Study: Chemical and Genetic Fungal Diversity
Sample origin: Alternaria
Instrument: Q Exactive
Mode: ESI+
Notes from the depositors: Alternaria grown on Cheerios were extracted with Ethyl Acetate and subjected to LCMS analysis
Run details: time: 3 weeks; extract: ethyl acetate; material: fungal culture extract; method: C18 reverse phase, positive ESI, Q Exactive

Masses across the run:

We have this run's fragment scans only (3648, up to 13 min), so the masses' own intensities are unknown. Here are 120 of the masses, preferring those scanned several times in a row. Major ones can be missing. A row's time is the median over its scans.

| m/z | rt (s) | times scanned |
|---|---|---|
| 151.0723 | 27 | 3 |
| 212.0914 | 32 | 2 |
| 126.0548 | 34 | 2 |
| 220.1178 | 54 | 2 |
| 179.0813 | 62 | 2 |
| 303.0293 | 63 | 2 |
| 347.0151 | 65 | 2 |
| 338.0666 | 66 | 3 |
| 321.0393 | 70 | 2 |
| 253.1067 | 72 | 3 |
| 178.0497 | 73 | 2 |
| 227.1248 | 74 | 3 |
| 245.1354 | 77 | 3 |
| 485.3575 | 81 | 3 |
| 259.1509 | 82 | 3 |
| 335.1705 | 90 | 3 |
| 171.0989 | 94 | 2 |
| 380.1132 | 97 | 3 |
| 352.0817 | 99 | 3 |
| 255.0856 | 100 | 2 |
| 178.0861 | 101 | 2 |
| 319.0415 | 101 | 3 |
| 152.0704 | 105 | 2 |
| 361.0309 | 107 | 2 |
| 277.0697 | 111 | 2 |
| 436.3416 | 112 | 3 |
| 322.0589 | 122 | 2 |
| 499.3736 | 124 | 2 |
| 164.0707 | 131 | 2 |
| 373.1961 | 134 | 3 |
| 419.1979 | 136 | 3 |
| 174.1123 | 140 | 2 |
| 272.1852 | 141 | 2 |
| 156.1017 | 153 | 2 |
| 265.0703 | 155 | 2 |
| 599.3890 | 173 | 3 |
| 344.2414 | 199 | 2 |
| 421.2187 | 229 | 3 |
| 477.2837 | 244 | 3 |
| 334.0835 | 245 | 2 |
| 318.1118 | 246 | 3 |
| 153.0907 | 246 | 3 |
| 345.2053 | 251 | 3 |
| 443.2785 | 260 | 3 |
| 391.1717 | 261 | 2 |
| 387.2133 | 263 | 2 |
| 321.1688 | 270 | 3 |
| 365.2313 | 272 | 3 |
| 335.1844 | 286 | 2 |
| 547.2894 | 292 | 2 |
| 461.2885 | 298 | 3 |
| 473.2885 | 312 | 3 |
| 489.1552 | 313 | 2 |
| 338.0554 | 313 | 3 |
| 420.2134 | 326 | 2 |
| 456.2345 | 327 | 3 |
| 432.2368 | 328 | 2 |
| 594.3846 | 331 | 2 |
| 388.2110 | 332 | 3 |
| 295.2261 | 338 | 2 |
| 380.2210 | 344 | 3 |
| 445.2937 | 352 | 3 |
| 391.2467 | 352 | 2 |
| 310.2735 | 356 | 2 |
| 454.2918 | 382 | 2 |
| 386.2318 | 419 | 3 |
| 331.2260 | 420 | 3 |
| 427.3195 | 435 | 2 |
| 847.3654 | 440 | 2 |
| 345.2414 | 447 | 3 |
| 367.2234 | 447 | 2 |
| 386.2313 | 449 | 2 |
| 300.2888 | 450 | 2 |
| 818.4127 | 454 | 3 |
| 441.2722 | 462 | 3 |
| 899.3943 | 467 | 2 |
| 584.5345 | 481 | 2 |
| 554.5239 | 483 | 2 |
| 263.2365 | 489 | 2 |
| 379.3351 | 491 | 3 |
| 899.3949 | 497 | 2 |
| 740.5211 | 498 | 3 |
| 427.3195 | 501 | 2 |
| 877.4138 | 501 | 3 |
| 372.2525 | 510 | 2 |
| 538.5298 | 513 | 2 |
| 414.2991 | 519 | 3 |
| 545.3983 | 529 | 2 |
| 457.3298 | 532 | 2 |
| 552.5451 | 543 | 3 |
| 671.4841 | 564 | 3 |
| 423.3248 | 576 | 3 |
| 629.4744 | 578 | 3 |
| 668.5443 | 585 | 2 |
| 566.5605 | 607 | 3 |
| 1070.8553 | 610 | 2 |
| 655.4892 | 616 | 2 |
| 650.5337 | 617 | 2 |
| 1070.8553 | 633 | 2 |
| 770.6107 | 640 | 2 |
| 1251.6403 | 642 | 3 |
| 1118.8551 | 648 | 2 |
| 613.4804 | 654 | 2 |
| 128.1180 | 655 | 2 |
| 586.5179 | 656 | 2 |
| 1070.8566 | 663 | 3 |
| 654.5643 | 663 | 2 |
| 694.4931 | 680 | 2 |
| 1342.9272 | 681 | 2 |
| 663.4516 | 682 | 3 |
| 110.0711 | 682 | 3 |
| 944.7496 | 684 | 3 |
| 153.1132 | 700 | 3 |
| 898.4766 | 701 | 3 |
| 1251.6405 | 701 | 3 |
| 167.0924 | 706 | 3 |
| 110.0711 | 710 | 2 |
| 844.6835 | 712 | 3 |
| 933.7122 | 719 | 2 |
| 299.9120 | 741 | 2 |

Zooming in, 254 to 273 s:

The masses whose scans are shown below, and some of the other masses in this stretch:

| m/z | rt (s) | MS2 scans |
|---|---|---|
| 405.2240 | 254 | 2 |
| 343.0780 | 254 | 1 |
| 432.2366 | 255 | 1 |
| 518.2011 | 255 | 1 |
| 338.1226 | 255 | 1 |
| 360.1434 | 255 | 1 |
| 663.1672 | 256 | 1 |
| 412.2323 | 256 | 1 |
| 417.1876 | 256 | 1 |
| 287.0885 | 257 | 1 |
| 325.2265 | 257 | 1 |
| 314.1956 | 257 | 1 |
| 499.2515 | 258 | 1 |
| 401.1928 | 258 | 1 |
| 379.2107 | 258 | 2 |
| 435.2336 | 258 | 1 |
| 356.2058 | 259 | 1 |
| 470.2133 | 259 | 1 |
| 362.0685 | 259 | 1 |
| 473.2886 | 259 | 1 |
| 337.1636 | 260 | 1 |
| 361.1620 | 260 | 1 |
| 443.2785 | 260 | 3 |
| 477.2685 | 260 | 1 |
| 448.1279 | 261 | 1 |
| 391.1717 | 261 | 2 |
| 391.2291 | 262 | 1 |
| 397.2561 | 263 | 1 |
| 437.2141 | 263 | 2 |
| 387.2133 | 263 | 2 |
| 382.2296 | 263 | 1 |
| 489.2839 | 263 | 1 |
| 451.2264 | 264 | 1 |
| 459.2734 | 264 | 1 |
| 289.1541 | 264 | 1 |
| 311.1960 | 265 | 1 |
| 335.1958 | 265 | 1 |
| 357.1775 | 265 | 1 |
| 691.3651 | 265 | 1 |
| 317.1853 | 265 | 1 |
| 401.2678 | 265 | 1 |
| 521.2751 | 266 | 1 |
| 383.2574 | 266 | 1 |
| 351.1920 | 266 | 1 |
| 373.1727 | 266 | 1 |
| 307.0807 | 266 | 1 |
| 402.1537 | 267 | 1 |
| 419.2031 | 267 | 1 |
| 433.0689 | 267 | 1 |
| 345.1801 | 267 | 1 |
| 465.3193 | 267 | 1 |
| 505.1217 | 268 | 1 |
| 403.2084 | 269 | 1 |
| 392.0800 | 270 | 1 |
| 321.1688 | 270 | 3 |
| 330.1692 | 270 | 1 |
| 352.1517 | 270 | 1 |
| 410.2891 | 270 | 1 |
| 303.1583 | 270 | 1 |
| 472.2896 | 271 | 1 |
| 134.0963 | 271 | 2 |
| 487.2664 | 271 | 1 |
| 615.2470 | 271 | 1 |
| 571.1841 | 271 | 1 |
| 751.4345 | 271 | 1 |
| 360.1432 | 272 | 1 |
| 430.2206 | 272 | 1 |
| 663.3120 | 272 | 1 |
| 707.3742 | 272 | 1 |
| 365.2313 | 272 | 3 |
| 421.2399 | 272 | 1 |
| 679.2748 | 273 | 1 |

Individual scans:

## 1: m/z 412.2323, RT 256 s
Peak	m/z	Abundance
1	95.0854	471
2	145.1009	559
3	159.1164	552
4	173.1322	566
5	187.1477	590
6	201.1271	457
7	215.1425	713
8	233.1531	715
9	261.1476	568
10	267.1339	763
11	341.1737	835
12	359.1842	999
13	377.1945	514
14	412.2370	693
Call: Neutral losses: H2O + NH3 to 377.1945. By mass alone: 173.1322 C13H17+, 159.1164 C12H15+, 145.1009 C11H13+, 95.0854 C7H11+.

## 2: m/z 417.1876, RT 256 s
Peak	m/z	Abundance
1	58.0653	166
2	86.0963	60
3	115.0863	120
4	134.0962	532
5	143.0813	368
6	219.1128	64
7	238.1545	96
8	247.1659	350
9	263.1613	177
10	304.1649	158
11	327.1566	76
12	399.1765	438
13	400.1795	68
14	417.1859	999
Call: Neutral losses: H2O to 399.1765. Formula candidates: C19H25N6O5+, score 0.75. Top candidate: [M+H]+ of C19H24N6O5. If C19H25N6O5+: peaks explained: 399.1765 C19H23N6O4+, 327.1566 C16H19N6O2+, 304.1649 C16H22N3O3+, 263.1613 C12H19N6O+, 247.1659 C12H19N6+, 238.1545 C12H20N3O2+, 219.1128 C12H15N2O2+, 143.0813 C6H11N2O2+, 134.0962 C9H12N+, 115.0863 C5H11N2O+, 86.0963 C5H12N+, 58.0653 C3H8N+.

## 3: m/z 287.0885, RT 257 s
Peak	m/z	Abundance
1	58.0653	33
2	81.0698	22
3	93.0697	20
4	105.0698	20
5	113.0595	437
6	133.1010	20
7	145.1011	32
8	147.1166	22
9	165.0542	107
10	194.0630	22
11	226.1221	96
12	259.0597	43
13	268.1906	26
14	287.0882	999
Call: C14H16NaO5+; most likely C14H16O5 as [M+Na]+. No structure assigned. A better scan would help confirm this. Estimated probability 0.75.
Peaks: 287.0882 precursor | 165.0542 C9H9O3+ | 147.1166 C11H15+ | 145.1011 C11H13+ | 133.1010 C10H13+ | 113.0595 C6H9O2+ | 105.0698 C8H9+ | 93.0697 C7H9+ | 81.0698 C6H9+

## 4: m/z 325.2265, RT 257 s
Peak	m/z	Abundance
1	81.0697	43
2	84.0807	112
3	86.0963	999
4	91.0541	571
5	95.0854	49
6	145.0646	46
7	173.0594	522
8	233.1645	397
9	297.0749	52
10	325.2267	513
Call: Likely Denatonium, CC[N+](CC)(CC(=O)Nc1c(C)cccc1C)Cc1ccccc1 (C21H29N2O, [M]+). Estimated probability 0.85. Class: Carboxylic acids and derivatives.
Candidates for C21H29N2O [M]+, with the chance of each: Denatonium, CC[N+](CC)(CC(=O)Nc1c(C)cccc1C)Cc1ccccc1 0.85 | none of these 0.15
Peaks: 325.2267 precursor | 233.1645 C14H21N2O+ | 145.0646 C10H9O+ | 95.0854 C7H11+ | 91.0541 C7H7+ benzyl/tropylium | 86.0963 C5H12N+ | 84.0807 C5H10N+ | 81.0697 C6H9+

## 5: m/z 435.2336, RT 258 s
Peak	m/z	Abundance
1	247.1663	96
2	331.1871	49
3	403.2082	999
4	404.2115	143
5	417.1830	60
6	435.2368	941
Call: C22H36NaO7+; most likely C22H36O7 as [M+Na]+. No structure assigned. Estimated probability 0.99.
Peaks: 435.2368 precursor | 403.2082 C21H32NaO6+ | 331.1871 C18H28NaO4+ | 247.1663 C14H24NaO2+

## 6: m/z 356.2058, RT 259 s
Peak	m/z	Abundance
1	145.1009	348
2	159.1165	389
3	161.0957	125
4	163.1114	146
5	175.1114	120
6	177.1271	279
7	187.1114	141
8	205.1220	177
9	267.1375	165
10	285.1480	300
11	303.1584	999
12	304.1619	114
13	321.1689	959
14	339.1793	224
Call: C18H30NO6+; most likely C18H26O6 as [M+NH4]+. No structure assigned. Estimated probability 0.99.
Peaks: 339.1793 C18H27O6+ | 321.1689 C18H25O5+ | 303.1584 C18H23O4+ | 285.1480 C18H21O3+ | 267.1375 C18H19O2+ | 205.1220 C13H17O2+ | 187.1114 C13H15O+ | 177.1271 C12H17O+ | 175.1114 C12H15O+ | 163.1114 C11H15O+ | 161.0957 C11H13O+ | 159.1165 C12H15+ | 145.1009 C11H13+

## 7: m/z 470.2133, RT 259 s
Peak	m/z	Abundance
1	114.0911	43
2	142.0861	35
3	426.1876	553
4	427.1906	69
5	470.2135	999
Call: C24H33NNaO7+; most likely C24H33NO7 as [M+Na]+. No structure assigned. Estimated probability 0.78.
Peaks: 470.2135 precursor | 426.1876 C22H29NNaO6+ | 142.0861 C7H12NO2+ | 114.0911 C6H12NO+

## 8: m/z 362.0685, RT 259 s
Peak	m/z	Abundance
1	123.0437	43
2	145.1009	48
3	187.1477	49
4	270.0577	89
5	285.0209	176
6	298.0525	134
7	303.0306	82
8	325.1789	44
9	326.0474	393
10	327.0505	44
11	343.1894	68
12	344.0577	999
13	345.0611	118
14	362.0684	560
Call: C17H16NO6S+; most likely C17H15NO6S as [M+H]+. No structure assigned. Estimated probability 0.83.
Peaks: 362.0684 precursor | 344.0577 C17H14NO5S+ | 326.0474 C17H12NO4S+ | 303.0306 C15H11O5S+ | 298.0525 C16H12NO3S+ | 285.0209 C15H9O4S+ | 270.0577 C15H12NO2S+ | 145.1009 C11H13+ | 123.0437 C7H7O2+

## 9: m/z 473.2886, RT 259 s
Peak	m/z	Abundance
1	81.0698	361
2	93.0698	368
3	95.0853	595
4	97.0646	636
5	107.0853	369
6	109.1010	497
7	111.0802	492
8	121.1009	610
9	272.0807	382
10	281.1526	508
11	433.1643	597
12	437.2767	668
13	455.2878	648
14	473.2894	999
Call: Ion formula probably C28H41O6+. Estimated probability 0.77.
Peaks: 473.2894 precursor | 281.1526 C19H21O2+ | 111.0802 C7H11O+ | 109.1010 C8H13+ | 107.0853 C8H11+ | 97.0646 C6H9O+ | 95.0853 C7H11+ | 93.0698 C7H9+ | 81.0698 C6H9+

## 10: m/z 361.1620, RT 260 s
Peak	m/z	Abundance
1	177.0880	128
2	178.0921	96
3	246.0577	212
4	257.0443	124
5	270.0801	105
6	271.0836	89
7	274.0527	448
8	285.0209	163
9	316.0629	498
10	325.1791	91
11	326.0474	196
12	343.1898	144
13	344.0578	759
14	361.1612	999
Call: Appears at about the same time as scan 6, and together they fit one molecule, C18H26O6, as [M+NH4]+ there and [M+Na]+ here. Without that clue: No annotation.

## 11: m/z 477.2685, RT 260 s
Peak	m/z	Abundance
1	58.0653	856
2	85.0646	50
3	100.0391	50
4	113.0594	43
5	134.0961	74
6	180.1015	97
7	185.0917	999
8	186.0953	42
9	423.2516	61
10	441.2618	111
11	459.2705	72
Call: By mass alone: 134.0961 C9H12N+, 100.0391 C4H6NO2+, 58.0653 C3H8N+.

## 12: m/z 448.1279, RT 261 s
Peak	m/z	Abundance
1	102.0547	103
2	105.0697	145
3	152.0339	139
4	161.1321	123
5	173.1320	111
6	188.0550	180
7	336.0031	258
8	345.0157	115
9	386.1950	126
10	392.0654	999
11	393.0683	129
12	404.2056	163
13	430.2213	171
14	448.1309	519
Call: Neutral losses: C4H8 to 392.0654. By mass alone: 173.1320 C13H17+, 161.1321 C12H17+, 105.0697 C8H9+, 102.0547 C4H8NO2+. Formula candidates: C18H28NO8P2+, score 0.28.

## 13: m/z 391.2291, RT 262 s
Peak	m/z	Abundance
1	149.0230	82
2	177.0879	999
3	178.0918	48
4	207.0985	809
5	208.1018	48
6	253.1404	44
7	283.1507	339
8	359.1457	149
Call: [M+H]+, C15H30N6O6, COCN(COC)c1nc(N(COC)COC)nc(N(COC)COC)n1, Hexa(methoxymethyl)melamine [level 2]. Compound class: Organic nitrogen compounds > Organonitrogen compounds.
Peaks: 207.0985 C8H11N6O+ | 177.0879 C7H9N6+

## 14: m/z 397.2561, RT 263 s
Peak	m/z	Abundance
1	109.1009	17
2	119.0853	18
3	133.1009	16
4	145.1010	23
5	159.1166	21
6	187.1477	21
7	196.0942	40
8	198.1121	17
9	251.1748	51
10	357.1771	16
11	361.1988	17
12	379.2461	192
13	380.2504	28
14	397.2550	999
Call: C20H38NaO6+; most likely C20H38O6 as [M+Na]+. No structure assigned. Estimated probability 0.84. Class: Prenol lipids.
Peaks: 397.2550 precursor | 379.2461 C20H36NaO5+ | 187.1477 C14H19+ | 159.1166 C12H15+ | 145.1010 C11H13+ | 133.1009 C10H13+ | 119.0853 C9H11+ | 109.1009 C8H13+

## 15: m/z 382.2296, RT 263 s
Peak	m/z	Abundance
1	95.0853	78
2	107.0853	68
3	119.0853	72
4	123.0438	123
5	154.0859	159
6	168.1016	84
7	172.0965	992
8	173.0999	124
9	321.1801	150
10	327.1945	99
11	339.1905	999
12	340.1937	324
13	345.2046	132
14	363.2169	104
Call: The ion is C21H33O6+. The selected precursor is its M+1 isotope peak.

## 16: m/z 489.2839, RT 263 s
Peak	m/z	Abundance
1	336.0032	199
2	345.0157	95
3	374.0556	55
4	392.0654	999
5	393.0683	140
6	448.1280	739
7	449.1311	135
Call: Ion formula probably C28H41O7+. A better scan would help confirm this. Some main peaks are unassigned, so the spectrum may be mixed.

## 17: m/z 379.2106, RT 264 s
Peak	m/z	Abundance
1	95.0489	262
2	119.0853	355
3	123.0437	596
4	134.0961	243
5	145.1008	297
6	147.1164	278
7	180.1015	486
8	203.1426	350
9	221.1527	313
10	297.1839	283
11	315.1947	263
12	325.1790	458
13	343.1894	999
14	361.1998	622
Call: The ion is C21H31O6+. Estimated probability 1.00.
Peaks: 361.1998 C21H29O5+ | 343.1894 C21H27O4+ | 325.1790 C21H25O3+ | 315.1947 C20H27O3+ | 297.1839 C20H25O2+ | 221.1527 C14H21O2+ | 203.1426 C14H19O+ | 147.1164 C11H15+ | 145.1008 C11H13+ | 123.0437 C7H7O2+ | 119.0853 C9H11+ | 95.0489 C6H7O+

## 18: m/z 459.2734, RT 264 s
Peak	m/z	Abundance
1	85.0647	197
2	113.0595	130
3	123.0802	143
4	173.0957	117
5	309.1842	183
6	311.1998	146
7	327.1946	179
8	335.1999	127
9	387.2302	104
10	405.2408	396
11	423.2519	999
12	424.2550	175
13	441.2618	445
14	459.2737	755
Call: The ion is C27H39O6+. Estimated probability 0.99.
Peaks: 459.2737 precursor | 441.2618 C27H37O5+ | 423.2519 C27H35O4+ | 405.2408 C27H33O3+ | 387.2302 C27H31O2+ | 327.1946 C21H27O3+ | 311.1998 C21H27O2+ | 309.1842 C21H25O2+ | 173.0957 C12H13O+ | 123.0802 C8H11O+ | 113.0595 C6H9O2+ | 85.0647 C5H9O+

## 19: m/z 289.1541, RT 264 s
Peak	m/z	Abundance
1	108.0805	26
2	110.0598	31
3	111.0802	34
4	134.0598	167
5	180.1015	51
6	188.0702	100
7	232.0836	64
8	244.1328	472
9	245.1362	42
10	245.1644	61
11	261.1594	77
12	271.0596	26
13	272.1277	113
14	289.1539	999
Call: C16H21N2O3+; most likely C16H20N2O3 as [M+H]+. No structure assigned. Estimated probability 0.86.
Peaks: 289.1539 precursor | 272.1277 C16H18NO3+ | 261.1594 C15H21N2O2+ | 245.1644 C15H21N2O+ | 244.1328 C15H18NO2+ | 232.0836 C12H12N2O3+• | 188.0702 C11H10NO2+ | 180.1015 C10H14NO2+ | 134.0598 C8H8NO+ | 111.0802 C7H11O+ | 110.0598 C6H8NO+ | 108.0805 C7H10N+

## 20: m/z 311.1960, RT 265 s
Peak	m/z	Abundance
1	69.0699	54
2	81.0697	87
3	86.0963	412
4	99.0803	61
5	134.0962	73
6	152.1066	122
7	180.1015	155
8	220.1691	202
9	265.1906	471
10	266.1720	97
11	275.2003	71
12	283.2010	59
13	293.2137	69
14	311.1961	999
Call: Ion formula probably C16H27N2O4+. A better scan would help confirm this. Estimated probability 0.80.
Peaks: 311.1961 precursor | 283.2010 C15H27N2O3+ | 265.1906 C15H25N2O2+ | 220.1691 C14H22NO+ | 180.1015 C10H14NO2+ | 152.1066 C9H14NO+ | 134.0962 C9H12N+ | 99.0803 C6H11O+ | 86.0963 C5H12N+ | 81.0697 C6H9+ | 69.0699 C5H9+

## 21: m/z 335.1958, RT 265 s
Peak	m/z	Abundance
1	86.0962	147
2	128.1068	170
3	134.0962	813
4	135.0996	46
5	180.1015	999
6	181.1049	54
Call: C18H27N2O4+; most likely C18H26N2O4 as [M+H]+. No structure assigned. Estimated probability 1.00. Class: Carboxylic acids and derivatives.
Candidates for C18H26N2O4 [M+H]+, with the chance of each: Simplicilliumtide H, CCC(C)C(NC(C)=O)C(=O)N(C)C(Cc1ccccc1)C(=O)O 0.24 | CC(=O)NC(CC(C)C)C(=O)N(C)C(Cc1ccccc1)C(=O)O (in silico) 0.06 | none of these 0.70
Peaks: 180.1015 C10H14NO2+ | 134.0962 C9H12N+ | 128.1068 C7H14NO+ | 86.0962 C5H12N+

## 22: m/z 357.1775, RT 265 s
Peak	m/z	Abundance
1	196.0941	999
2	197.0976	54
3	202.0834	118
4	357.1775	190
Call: Elutes with scan 21, and together they fit one molecule, C18H26N2O4, as [M+H]+ there and [M+Na]+ here. That would make the ion C18H26N2NaO4+.
Candidates for C18H26N2O4 [M+Na]+, with the chance of each: Simplicilliumtide H, CCC(C)C(NC(C)=O)C(=O)N(C)C(Cc1ccccc1)C(=O)O 0.28 | CC(=O)NC(CC(C)C)C(=O)N(C)C(Cc1ccccc1)C(=O)O (in silico) 0.10 | CC(NC(=O)C(C)(C)C)C(=O)N(C)C(Cc1ccccc1)C(=O)O 0.06 | none of these 0.56
Peaks: 357.1775 precursor | 202.0834 C10H13NNaO2+ | 196.0941 C8H15NNaO3+

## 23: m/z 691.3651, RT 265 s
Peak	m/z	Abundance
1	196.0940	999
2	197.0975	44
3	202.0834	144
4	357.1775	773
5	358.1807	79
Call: Elutes with scan 21, and together they fit one molecule, C18H26N2O4, as [M+H]+ there and [2M+Na]+ here. So this ion is probably C36H52N4NaO8+.
Peaks: 202.0834 C10H13NNaO2+ | 196.0940 C8H15NNaO3+

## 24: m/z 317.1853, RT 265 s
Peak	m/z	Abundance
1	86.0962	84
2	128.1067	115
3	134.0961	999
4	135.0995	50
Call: Appears at about the same time as scan 21, and together they fit one molecule, C18H26N2O4, as [M+H]+ there and [M+H-H2O]+ here. The ion is then C18H25N2O3+.
Candidates for C18H26N2O4 [M+H-H2O]+, with the chance of each: Simplicilliumtide H, CCC(C)C(NC(C)=O)C(=O)N(C)C(Cc1ccccc1)C(=O)O 0.34 | CC(=O)NC(CC(C)C)C(=O)N(C)C(Cc1ccccc1)C(=O)O (in silico) 0.06 | none of these 0.60
Peaks: 134.0961 C9H12N+ | 128.1067 C7H14NO+ | 86.0962 C5H12N+

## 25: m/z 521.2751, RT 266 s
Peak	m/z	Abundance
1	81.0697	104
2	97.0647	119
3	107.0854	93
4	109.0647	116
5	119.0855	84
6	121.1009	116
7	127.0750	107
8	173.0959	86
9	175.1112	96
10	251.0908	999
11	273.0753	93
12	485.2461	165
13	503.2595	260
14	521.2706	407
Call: The ion is C28H41O9+. Estimated probability 0.95.
Peaks: 521.2706 precursor | 273.0753 C15H13O5+ | 251.0908 C13H15O5+ | 175.1112 C12H15O+ | 173.0959 C12H13O+ | 127.0750 C7H11O2+ | 119.0855 C9H11+ | 109.0647 C7H9O+ | 107.0854 C8H11+ | 97.0647 C6H9O+ | 81.0697 C6H9+

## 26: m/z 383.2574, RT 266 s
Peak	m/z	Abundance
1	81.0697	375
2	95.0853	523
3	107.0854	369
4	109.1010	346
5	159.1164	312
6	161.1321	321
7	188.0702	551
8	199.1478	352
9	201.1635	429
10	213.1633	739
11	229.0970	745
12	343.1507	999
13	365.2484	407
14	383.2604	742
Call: By mass alone: 161.1321 C12H17+, 159.1164 C12H15+, 109.1010 C8H13+, 107.0854 C8H11+, 95.0853 C7H11+, 81.0697 C6H9+.

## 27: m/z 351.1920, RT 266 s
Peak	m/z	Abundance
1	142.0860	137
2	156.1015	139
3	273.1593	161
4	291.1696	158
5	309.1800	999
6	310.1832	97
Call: By mass alone: 156.1015 C8H14NO2+, 142.0860 C7H12NO2+.

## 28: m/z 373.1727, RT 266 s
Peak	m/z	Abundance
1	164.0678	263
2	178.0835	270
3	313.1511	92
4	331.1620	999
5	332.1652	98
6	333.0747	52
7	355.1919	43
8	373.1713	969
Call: Ion formula probably C18H26N2NaO5+. Estimated probability 0.58.
Candidates for C18H26N2O5 [M+Na]+, with the chance of each: COC(=O)C(Cc1ccc(O)cc1)NC(=O)C(CC(C)C)NC(C)=O 0.06 | COc1ccc(N(CCC(=O)NCC2CCCO2)C(C)=O)c(OC)c1 0.05 | COc1ccc(N(CCNC(=O)C2CCOCC2)C(C)=O)c(OC)c1 0.04 | none of these 0.85
Peaks: 373.1713 precursor | 331.1620 C16H24N2NaO4+ | 313.1511 C16H22N2NaO3+ | 178.0835 C8H13NNaO2+ | 164.0678 C7H11NNaO2+

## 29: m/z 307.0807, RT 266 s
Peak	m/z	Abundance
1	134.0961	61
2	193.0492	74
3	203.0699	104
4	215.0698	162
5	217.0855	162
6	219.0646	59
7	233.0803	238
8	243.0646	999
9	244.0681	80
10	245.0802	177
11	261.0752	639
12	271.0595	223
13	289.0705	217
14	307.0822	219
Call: The ion is C15H15O7+. Estimated probability 1.00.
Peaks: 307.0822 precursor | 289.0705 C15H13O6+ | 271.0595 C15H11O5+ | 261.0752 C14H13O5+ | 245.0802 C14H13O4+ | 243.0646 C14H11O4+ | 233.0803 C13H13O4+ | 219.0646 C12H11O4+ | 217.0855 C13H13O3+ | 215.0698 C13H11O3+ | 203.0699 C12H11O3+ | 193.0492 C10H9O4+

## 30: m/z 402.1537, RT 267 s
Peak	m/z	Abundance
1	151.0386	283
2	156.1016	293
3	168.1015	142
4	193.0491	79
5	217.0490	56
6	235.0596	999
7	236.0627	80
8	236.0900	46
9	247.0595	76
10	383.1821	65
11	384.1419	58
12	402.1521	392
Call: The ion is C21H24NO7+. Estimated probability 0.93.
Peaks: 402.1521 precursor | 384.1419 C21H22NO6+ | 247.0595 C13H11O5+ | 235.0596 C12H11O5+ | 217.0490 C12H9O4+ | 193.0491 C10H9O4+ | 168.1015 C9H14NO2+ | 156.1016 C8H14NO2+ | 151.0386 C8H7O3+

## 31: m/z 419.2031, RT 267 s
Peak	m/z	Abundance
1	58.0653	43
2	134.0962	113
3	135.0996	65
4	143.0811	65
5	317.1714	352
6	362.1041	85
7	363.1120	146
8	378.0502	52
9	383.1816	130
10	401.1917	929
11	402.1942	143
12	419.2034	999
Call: C21H32NaO7+; most likely C21H32O7 as [M+Na]+. No structure assigned. Estimated probability 0.94.
Peaks: 419.2034 precursor | 401.1917 C21H30NaO6+ | 317.1714 C17H26NaO4+

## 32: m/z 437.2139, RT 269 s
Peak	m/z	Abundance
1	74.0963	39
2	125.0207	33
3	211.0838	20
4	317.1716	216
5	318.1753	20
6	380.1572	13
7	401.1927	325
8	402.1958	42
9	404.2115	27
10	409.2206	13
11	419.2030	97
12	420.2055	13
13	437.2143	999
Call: Tentatively Tentoxin, CC(C)CC1NC(=O)C(C)N(C)C(=O)CNC(=O)C(=Cc2ccccc2)N(C)C1=O or a related isomer (C22H30N4O4, [M+Na]+). Another ion of the same compound would help confirm this. Estimated probability 0.55.
Peaks: 437.2143 precursor | 419.2030 C22H28N4NaO3+ | 409.2206 C21H30N4NaO3+ | 380.1572 C19H23N3NaO4+ | 317.1716 C17H26NaO4+ | 211.0838 C11H12N2NaO+ | 125.0207 C4H6NaO3+ | 74.0963 C4H12N+

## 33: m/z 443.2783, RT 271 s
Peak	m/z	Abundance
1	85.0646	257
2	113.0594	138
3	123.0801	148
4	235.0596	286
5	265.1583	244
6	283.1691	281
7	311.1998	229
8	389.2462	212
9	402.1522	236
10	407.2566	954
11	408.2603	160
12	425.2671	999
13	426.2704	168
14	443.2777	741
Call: The ion is C27H39O5+. Estimated probability 1.00.
Peaks: 443.2777 precursor | 425.2671 C27H37O4+ | 407.2566 C27H35O3+ | 389.2462 C27H33O2+ | 311.1998 C21H27O2+ | 283.1691 C19H23O2+ | 265.1583 C19H21O+ | 235.0596 C12H11O5+ | 123.0801 C8H11O+ | 113.0594 C6H9O2+ | 85.0646 C5H9O+

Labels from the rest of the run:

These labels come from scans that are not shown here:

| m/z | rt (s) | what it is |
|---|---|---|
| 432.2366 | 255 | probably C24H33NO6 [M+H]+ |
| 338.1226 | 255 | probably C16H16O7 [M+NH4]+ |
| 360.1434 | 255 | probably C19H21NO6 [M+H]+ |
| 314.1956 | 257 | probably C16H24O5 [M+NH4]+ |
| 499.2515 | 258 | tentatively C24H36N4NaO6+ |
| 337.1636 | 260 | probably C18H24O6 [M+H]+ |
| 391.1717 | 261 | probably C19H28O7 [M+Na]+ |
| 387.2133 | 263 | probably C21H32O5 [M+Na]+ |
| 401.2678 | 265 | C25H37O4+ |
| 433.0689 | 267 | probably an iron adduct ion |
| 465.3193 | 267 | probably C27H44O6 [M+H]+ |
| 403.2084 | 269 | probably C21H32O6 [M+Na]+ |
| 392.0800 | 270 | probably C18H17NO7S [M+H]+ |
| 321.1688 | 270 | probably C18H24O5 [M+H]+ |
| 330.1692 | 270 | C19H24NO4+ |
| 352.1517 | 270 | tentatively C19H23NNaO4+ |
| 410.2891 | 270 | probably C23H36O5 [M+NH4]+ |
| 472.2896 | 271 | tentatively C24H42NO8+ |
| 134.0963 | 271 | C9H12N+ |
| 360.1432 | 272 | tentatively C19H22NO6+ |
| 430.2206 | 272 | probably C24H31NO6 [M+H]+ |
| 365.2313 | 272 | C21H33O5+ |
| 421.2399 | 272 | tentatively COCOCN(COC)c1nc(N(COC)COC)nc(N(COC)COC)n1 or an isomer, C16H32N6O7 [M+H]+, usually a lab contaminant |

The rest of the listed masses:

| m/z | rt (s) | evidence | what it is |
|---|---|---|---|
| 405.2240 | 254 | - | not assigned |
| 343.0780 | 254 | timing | probably [M+Na]+ of the molecule that gives 338.1226 (C16H16O7) |
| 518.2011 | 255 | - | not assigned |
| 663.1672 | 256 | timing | probably [2M+Na]+ of the molecule that gives 338.1226 (C16H16O7) |
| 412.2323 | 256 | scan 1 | not assigned |
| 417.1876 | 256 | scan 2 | not assigned |
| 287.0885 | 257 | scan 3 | probably C14H16O5 [M+Na]+ |
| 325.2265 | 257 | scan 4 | likely Denatonium, C21H29N2O [M]+, usually a lab contaminant |
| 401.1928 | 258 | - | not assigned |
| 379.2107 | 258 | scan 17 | C21H31O6+ |
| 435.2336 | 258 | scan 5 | probably C22H36O7 [M+Na]+ |
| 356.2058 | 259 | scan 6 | probably C18H26O6 [M+NH4]+ |
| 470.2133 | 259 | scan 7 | probably C24H33NO7 [M+Na]+ |
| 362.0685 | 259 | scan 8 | probably C17H15NO6S [M+H]+ |
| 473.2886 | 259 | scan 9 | tentatively C28H41O6+ |
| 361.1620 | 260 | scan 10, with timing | probably [M+Na]+ of the molecule that gives 356.2058 (C18H26O6) |
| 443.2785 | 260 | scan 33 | C27H39O5+ |
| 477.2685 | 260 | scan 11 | not assigned |
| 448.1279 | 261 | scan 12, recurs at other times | not assigned (perhaps background, or a peak's tail) |
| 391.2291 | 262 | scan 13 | putatively Hexa(methoxymethyl)melamine, C15H30N6O6 [M+H]+, usually a lab contaminant |
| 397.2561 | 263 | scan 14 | probably C20H38O6 [M+Na]+ |
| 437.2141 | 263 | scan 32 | tentatively Tentoxin or an isomer, C22H30N4O4 [M+Na]+ |
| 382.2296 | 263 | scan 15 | perhaps an isotope peak of C21H33O6+ |
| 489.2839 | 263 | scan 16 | tentatively C28H41O7+ (the spectrum may be mixed) |
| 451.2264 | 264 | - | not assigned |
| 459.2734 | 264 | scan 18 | C27H39O6+ |
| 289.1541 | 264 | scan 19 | probably C16H20N2O3 [M+H]+ |
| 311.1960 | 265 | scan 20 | tentatively C16H27N2O4+ |
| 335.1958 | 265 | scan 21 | probably C18H26N2O4 [M+H]+ |
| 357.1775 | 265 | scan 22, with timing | probably [M+Na]+ of the molecule that gives 335.1958 (C18H26N2O4) |
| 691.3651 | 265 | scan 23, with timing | probably [2M+Na]+ of the molecule that gives 335.1958 (C18H26N2O4) |
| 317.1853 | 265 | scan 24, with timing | probably [M+H-H2O]+ of the molecule that gives 335.1958 (C18H26N2O4) |
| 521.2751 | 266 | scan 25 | C28H41O9+ |
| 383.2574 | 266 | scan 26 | not assigned |
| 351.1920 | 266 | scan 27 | not assigned |
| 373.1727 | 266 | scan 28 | tentatively C18H26N2NaO5+ |
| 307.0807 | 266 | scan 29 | C15H15O7+ |
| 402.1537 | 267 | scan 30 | C21H24NO7+ |
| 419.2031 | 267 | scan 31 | probably C21H32O7 [M+Na]+ |
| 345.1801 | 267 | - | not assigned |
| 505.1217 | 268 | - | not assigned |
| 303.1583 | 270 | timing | probably [M+H-H2O]+ of the molecule that gives 321.1688 (C18H24O5) |
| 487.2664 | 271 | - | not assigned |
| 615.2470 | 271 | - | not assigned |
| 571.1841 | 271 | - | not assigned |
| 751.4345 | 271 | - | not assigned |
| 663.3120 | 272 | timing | probably [2M+Na]+ of the molecule that gives 321.1688 (C18H24O5) |
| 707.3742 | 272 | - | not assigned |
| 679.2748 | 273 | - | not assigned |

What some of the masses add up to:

- At 255 s, 3 masses probably come from one molecule, C16H16O7: 338.1226 [M+NH4]+, 343.0780 [M+Na]+ and 663.1672 [2M+Na]+.
- At 259 s, 2 masses probably come from one molecule, C18H26O6: 356.2058 [M+NH4]+ and 361.1620 [M+Na]+.
- At 265 s, 4 masses probably come from one molecule, C18H26N2O4: 335.1958 [M+H]+, 357.1775 [M+Na]+, 317.1853 [M+H-H2O]+ and 691.3651 [2M+Na]+.
- At 270 s, 3 masses probably come from one molecule, C18H24O5: 321.1688 [M+H]+, 303.1583 [M+H-H2O]+ and 663.3120 [2M+Na]+.